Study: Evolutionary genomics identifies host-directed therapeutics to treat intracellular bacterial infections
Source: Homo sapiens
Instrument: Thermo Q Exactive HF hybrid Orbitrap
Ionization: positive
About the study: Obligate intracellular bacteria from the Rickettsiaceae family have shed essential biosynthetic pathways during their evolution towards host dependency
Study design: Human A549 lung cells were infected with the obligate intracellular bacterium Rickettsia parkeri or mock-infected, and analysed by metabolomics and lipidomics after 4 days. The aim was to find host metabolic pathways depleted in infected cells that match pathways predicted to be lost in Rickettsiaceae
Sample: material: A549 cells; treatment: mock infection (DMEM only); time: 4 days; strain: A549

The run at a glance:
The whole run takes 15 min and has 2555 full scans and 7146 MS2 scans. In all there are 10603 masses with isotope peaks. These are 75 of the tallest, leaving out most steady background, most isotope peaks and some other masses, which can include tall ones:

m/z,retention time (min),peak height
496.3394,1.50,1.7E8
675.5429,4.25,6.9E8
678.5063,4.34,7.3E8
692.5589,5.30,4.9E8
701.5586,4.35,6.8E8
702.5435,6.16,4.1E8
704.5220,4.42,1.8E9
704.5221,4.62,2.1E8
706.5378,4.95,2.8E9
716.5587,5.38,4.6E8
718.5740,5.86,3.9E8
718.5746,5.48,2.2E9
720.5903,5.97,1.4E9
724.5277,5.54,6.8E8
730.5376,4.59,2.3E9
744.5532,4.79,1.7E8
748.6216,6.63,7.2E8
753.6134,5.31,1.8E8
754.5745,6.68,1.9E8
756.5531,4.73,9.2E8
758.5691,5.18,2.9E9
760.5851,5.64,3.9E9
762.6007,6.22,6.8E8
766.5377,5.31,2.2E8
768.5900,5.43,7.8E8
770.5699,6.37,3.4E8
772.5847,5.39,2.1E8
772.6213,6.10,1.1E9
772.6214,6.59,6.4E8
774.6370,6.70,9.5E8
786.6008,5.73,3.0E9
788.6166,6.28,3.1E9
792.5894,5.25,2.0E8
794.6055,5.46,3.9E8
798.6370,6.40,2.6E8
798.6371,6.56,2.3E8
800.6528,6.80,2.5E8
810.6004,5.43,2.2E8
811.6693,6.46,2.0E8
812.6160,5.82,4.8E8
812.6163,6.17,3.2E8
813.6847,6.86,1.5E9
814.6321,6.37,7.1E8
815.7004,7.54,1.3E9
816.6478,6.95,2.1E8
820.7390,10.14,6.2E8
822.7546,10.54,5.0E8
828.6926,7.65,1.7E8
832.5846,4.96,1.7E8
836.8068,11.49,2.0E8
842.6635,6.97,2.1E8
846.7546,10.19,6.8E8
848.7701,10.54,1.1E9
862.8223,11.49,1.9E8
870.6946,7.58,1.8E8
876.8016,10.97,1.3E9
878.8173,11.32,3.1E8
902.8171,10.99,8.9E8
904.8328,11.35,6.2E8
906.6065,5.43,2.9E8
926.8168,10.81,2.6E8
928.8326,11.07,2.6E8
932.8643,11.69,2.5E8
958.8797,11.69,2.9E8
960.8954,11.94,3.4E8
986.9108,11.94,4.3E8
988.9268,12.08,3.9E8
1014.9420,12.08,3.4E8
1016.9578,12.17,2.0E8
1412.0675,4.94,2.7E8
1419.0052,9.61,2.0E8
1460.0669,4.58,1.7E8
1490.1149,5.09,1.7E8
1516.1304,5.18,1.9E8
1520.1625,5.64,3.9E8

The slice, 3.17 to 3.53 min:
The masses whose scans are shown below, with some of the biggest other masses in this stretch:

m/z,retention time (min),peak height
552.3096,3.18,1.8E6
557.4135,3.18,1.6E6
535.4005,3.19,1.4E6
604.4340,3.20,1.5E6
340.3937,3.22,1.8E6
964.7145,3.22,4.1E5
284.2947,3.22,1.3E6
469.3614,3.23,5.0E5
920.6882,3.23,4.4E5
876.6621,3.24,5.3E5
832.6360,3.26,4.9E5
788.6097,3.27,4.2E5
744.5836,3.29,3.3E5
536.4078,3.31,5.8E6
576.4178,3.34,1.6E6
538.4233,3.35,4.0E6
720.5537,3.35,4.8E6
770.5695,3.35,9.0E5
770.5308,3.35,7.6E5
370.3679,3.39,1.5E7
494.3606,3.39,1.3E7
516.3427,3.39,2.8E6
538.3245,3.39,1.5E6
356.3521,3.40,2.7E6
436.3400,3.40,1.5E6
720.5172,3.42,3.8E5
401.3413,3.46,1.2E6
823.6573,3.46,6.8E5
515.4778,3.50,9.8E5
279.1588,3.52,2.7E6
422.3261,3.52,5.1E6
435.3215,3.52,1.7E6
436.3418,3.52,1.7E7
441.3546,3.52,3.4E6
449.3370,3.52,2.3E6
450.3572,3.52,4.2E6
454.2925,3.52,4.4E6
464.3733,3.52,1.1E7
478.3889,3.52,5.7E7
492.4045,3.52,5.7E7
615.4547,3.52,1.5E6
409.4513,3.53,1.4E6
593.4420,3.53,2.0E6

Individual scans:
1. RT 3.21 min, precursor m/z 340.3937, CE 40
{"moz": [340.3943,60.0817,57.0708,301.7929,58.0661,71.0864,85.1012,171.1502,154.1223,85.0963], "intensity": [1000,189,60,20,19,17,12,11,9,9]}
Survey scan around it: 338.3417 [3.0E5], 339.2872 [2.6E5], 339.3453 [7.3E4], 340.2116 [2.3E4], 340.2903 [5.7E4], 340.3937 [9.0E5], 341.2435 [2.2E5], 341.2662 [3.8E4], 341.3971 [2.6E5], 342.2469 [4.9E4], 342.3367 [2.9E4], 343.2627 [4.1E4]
The ion is C23H50N+. (p = 1.00). Likely class: Organonitrogen compounds.
Peak assignments:
- 57.0708 = C4H9+
- 58.0661 = C3H8N+
- 60.0817 = C3H10N+
- 71.0864 = C5H11+
- 85.1012 = C6H13+
- 340.3943 = C23H50N+ precursor

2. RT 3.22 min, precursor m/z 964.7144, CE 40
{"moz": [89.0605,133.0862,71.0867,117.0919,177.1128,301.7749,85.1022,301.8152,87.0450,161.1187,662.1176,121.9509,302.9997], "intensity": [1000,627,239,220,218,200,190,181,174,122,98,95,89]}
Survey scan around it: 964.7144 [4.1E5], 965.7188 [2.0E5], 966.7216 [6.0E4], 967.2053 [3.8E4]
Likely formula C48H98O17 ([M+NH4]+, ion C48H102NO17+). (p = 0.92).
Peak assignments:
- 71.0867 = C5H11+
- 85.1022 = C6H13+
- 87.0450 = C4H7O2+
- 89.0605 = C4H9O2+
- 117.0919 = C6H13O2+
- 133.0862 = C6H13O3+
- 161.1187 = C8H17O3+
- 177.1128 = C8H17O4+

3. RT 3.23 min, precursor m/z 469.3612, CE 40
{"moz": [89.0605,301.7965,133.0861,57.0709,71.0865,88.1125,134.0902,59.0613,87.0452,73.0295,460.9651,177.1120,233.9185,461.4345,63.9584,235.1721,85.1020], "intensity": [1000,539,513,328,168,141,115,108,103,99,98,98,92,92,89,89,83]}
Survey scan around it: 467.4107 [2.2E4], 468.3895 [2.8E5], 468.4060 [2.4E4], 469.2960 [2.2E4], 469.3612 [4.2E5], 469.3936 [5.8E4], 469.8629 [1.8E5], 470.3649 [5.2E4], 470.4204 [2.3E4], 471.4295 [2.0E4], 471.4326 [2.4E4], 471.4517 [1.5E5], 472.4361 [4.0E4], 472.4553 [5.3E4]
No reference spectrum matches. Formula: undetermined. Low-mass fragments fit 89.0605 C4H9O2+, 88.1125 C5H14N+, 87.0452 C4H7O2+, 85.1020 C6H13+, 71.0865 C5H11+, 59.0613 C2H7N2+.

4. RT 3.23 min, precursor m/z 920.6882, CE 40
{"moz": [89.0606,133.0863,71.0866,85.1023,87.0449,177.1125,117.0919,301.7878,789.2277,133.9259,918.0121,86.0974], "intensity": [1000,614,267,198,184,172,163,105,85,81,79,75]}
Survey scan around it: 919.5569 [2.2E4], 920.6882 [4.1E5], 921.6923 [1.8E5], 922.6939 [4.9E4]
[M+NH4]+ of C46H94O16; probably CCCCCCCCCCCCCCCCOCCOCCOCCOCCOCCOCCOCCOCCOCCOCCOCCOCCOCCOCCOCCO or a near isomer. (p = 0.71).
Peak assignments:
- 71.0866 = C5H11+
- 85.1023 = C6H13+
- 87.0449 = C4H7O2+
- 89.0606 = C4H9O2+
- 117.0919 = C6H13O2+
- 133.0863 = C6H13O3+
- 177.1125 = C8H17O4+

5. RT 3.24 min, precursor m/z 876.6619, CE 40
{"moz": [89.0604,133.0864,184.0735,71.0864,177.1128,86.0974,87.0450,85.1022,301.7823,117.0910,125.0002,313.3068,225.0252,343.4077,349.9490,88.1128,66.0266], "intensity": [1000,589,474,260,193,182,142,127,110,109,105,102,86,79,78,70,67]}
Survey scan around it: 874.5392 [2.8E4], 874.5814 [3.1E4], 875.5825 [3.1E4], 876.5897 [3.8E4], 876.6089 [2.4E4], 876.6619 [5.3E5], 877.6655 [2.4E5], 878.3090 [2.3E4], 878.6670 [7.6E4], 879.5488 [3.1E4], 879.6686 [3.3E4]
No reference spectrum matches. Formula: undetermined. Low-mass fragments fit 133.0864 C6H13O3+, 89.0604 C4H9O2+, 88.1128 C5H14N+, 87.0450 C4H7O2+, 86.0974 C5H12N+, 85.1022 C6H13+, 71.0864 C5H11+.

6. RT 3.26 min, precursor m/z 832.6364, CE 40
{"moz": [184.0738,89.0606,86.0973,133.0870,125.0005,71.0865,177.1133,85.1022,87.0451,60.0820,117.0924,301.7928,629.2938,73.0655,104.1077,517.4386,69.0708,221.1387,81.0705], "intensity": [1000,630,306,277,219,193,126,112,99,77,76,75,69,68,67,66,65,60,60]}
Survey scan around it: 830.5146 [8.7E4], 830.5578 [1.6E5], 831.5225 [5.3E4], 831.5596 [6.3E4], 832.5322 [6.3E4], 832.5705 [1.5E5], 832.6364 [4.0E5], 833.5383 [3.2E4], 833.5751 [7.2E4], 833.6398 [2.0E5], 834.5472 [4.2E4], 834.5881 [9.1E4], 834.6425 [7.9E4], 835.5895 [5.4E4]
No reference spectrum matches. Formula: undetermined. Low-mass fragments fit 133.0870 C6H13O3+, 104.1077 C5H14NO+, 89.0606 C4H9O2+, 87.0451 C4H7O2+, 86.0973 C5H12N+, 85.1022 C6H13+, 81.0705 C6H9+, 73.0655 C4H9O+, 71.0865 C5H11+, 69.0708 C5H9+.

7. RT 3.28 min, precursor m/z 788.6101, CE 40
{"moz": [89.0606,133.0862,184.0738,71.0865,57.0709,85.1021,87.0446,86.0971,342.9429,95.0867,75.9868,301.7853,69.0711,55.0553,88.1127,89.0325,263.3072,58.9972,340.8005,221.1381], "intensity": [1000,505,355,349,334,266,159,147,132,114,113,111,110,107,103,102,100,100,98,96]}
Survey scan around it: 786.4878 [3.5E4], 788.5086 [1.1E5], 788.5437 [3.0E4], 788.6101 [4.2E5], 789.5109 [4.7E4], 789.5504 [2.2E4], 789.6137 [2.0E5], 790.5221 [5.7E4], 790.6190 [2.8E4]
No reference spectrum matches. Formula: undetermined. Low-mass fragments fit 95.0867 C7H11+, 89.0606 C4H9O2+, 88.1127 C5H14N+, 87.0446 C4H7O2+, 86.0971 C5H12N+, 85.1021 C6H13+, 71.0865 C5H11+.

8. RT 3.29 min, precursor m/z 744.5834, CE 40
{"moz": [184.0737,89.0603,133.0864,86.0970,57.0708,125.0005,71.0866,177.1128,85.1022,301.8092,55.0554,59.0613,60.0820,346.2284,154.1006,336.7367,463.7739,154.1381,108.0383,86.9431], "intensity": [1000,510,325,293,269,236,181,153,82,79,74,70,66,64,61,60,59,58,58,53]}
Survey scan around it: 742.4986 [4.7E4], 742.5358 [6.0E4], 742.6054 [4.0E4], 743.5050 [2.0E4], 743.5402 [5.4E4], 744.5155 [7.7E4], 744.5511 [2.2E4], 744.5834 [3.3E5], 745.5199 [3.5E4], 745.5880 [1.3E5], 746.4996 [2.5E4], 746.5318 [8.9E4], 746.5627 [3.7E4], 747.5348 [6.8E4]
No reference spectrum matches. Formula: undetermined. Low-mass fragments fit 133.0864 C6H13O3+, 89.0603 C4H9O2+, 86.0970 C5H12N+, 85.1022 C6H13+, 59.0613 C2H7N2+, 57.0708 C4H9+.

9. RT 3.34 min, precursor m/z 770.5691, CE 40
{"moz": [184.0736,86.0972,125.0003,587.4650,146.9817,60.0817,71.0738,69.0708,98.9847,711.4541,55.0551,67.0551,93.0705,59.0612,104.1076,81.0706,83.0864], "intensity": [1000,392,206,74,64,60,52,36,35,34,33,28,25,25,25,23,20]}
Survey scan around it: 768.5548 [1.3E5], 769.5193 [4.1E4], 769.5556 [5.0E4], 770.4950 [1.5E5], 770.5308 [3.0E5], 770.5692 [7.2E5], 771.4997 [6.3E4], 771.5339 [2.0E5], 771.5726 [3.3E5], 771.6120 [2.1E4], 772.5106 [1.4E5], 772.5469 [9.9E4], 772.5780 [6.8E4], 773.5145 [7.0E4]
The ion is C43H81NO8P+. (p = 0.99). Likely class: Glycerophospholipids.
Peak assignments:
- 60.0817 = C3H10N+
- 86.0972 = C5H12N+
- 125.0003 = C2H6O4P+
- 184.0736 = C5H15NO4P+

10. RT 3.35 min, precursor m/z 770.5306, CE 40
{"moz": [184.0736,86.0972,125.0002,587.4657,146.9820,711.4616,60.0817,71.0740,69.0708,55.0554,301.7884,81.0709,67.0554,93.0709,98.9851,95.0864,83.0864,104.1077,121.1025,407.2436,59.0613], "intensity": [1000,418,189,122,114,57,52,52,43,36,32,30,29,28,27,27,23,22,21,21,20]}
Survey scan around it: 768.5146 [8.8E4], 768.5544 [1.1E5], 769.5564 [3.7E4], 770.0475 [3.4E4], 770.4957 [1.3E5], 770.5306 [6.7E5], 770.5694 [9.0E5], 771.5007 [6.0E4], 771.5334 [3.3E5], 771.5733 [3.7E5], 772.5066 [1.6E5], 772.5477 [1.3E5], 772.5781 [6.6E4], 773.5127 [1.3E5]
The ion is C40H78NNaO9P+. (p = 0.94). Likely class: Glycerophospholipids. This ion alone may not settle the call.
Peak assignments:
- 60.0817 = C3H10N+
- 69.0708 = C5H9+
- 86.0972 = C5H12N+
- 146.9820 = C2H5NaO4P+
- 711.4616 = C37H69NaO9P+ (C3H9N lost)

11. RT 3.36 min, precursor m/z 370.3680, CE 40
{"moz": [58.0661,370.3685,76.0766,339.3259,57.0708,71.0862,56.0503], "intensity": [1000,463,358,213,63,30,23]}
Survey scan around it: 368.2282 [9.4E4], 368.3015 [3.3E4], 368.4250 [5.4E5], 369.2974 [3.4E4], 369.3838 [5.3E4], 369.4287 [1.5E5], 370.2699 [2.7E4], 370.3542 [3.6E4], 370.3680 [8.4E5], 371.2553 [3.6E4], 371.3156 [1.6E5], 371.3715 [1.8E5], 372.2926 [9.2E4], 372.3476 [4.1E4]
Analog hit: GABA-C20:0 | CCCCCCCCCCCCCCCCCCCC(=O)NCCCC(=O)O | [M+H]+ | delta -27.9949 | -CO. 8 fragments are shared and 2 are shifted. Ion C23H48NO2+, neutral C23H47NO2. Treat the relationship as a lead only.
Peak assignments:
- 57.0708 = C4H9+
- 58.0661 = C3H8N+
- 71.0862 = C5H11+
- 76.0766 = C3H10NO+
- 370.3685 = C23H48NO2+ precursor

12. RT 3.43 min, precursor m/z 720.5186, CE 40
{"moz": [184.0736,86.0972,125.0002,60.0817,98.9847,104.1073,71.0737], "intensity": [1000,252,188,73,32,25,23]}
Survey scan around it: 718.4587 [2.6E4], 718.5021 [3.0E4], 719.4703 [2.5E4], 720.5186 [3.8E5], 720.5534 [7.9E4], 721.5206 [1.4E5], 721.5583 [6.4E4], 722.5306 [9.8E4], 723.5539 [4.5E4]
A weak lead: PC 30:1;O, C38H75NO9P, [M]+. (p = 0.87).
Peak assignments:
- 60.0817 = C3H10N+
- 86.0972 = C5H12N+
- 125.0002 = C2H6O4P+
- 184.0736 = C5H15NO4P+

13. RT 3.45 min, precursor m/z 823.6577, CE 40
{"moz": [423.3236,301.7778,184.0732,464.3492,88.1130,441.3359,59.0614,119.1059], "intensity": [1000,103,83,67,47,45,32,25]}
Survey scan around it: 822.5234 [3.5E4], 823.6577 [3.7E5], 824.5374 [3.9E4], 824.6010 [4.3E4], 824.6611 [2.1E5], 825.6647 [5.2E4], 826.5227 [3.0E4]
The ion is C54H88NaO4+. This ion alone may not settle the call.

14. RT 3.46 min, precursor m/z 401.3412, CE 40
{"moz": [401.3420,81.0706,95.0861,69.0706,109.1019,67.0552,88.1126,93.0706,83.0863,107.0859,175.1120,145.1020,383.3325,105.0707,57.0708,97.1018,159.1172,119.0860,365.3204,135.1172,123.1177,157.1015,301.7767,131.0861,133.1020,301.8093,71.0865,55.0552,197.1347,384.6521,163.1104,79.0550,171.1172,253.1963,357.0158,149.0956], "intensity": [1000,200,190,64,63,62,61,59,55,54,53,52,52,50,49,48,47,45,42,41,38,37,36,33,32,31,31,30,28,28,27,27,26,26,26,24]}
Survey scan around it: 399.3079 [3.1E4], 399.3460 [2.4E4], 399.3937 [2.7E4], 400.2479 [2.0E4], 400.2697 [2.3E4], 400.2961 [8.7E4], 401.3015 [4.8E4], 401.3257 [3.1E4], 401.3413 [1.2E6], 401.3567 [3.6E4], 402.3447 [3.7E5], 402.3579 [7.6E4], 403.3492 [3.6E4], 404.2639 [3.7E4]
Likely formula C27H44O2 ([M+H]+, ion C27H45O2+). (p = 0.80). Likely class: Steroids and steroid derivatives.
Peak assignments:
- 55.0552 = C4H7+
- 57.0708 = C4H9+
- 67.0552 = C5H7+
- 69.0706 = C5H9+
- 71.0865 = C5H11+
- 79.0550 = C6H7+
- 81.0706 = C6H9+
- 83.0863 = C6H11+
- 93.0706 = C7H9+
- 95.0861 = C7H11+
- 97.1018 = C7H13+
- 105.0707 = C8H9+
- 107.0859 = C8H11+
- 109.1019 = C8H13+
- 119.0860 = C9H11+
- 123.1177 = C9H15+
- 131.0861 = C10H11+
- 133.1020 = C10H13+
- 135.1172 = C10H15+
- 145.1020 = C11H13+
- 157.1015 = C12H13+
- 159.1172 = C12H15+
- 171.1172 = C13H15+
- 175.1120 = C12H15O+
- 383.3325 = C27H43O+ (H2O lost)
- 401.3420 = C27H45O2+ precursor
Chance of each structure for C27H44O2 [M+H]+:
- 5alpha-Cholestane-3,6-dione, CC(C)CCCC(C)C1CCC2C3CC(=O)C4CC(=O)CCC4(C)C3CCC12C: 13%
- CC(C)CCCC(C)C1CCC2C3CCC4(O)C(=O)C=CCC4(C)C3CCC12C: 7%
- CC(C)CCCC(C)C1CCC2C3C(C=O)=C4CC(O)CCC4(C)C3CCC12C: 4%
- alfacalcidol, C=C1C(=CC=C2CCCC3(C)C2CCC3C(C)CCCC(C)C)CC(O)CC1O: 4%
- CC(C)CCCC(C)C1CCC2C3CCC45OC4C(=O)CCC5(C)C3CCC12C: 3%
- other: 69%

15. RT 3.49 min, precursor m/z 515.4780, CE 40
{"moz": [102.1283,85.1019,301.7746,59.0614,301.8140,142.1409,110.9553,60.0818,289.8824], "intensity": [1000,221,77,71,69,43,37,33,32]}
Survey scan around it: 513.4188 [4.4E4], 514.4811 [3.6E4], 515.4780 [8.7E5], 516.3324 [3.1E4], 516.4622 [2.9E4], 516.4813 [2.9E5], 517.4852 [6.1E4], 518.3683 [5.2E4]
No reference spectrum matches. Formula candidates: C30H63N2O4+, score 0.35. Low-mass fragments fit 102.1283 C6H16N+, 85.1019 C6H13+.

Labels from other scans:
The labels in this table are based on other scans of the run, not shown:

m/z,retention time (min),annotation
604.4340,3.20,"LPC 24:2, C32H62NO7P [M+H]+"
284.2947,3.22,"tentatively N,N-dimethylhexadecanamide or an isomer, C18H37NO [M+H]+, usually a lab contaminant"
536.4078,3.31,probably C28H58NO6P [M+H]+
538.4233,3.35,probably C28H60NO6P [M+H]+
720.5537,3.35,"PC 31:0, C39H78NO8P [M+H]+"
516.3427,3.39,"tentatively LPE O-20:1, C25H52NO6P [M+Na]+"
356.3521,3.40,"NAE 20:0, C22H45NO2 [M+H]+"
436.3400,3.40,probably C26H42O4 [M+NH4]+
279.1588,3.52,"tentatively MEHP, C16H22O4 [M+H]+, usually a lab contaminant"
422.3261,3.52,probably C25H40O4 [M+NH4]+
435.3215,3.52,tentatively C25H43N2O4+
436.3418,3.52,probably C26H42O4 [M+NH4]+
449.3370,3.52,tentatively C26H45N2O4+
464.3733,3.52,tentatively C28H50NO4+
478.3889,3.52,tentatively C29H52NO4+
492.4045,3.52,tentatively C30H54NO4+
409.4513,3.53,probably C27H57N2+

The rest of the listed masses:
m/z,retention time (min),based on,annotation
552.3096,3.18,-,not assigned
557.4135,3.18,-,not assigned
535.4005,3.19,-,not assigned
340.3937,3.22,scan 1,C23H50N+
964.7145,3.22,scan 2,probably C48H98O17 [M+NH4]+
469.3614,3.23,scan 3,not assigned
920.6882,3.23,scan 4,"likely CCCCCCCCCCCCCCCCOCCOCCOCCOCCOCCOCCOCCOCCOCCOCCOCCOCCOCCOCCOCCO or an isomer, C46H94O16 [M+NH4]+, usually a lab contaminant"
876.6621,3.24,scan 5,not assigned
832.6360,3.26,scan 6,not assigned
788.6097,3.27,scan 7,not assigned
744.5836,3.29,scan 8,not assigned
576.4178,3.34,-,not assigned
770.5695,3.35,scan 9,C43H81NO8P+
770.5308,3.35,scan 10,probably C40H78NNaO9P+
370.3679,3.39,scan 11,probably C23H47NO2 [M+H]+
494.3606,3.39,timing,probably [M+H]+ of the molecule that gives 516.3427 (tentatively LPE O-20:1)
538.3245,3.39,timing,probably [M+2Na-H]+ of the molecule that gives 516.3427 (tentatively LPE O-20:1)
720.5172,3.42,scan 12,"tentatively PC 30:1;O, C38H75NO9P [M]+"
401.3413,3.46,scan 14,probably C27H44O2 [M+H]+
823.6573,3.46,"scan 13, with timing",probably [2M+Na]+ of the molecule that gives 401.3413 (C27H44O2)
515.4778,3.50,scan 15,not assigned
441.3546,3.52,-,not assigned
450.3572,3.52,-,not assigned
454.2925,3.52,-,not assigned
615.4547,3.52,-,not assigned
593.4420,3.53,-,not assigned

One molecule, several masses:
- At 3.39 min, 3 masses probably come from one molecule, tentatively LPE O-20:1 (C25H52NO6P): 516.3427 [M+Na]+, 494.3606 [M+H]+ and 538.3245 [M+2Na-H]+.
- At 3.46 min, 2 masses probably come from one molecule, C27H44O2: 401.3413 [M+H]+ and 823.6573 [2M+Na]+.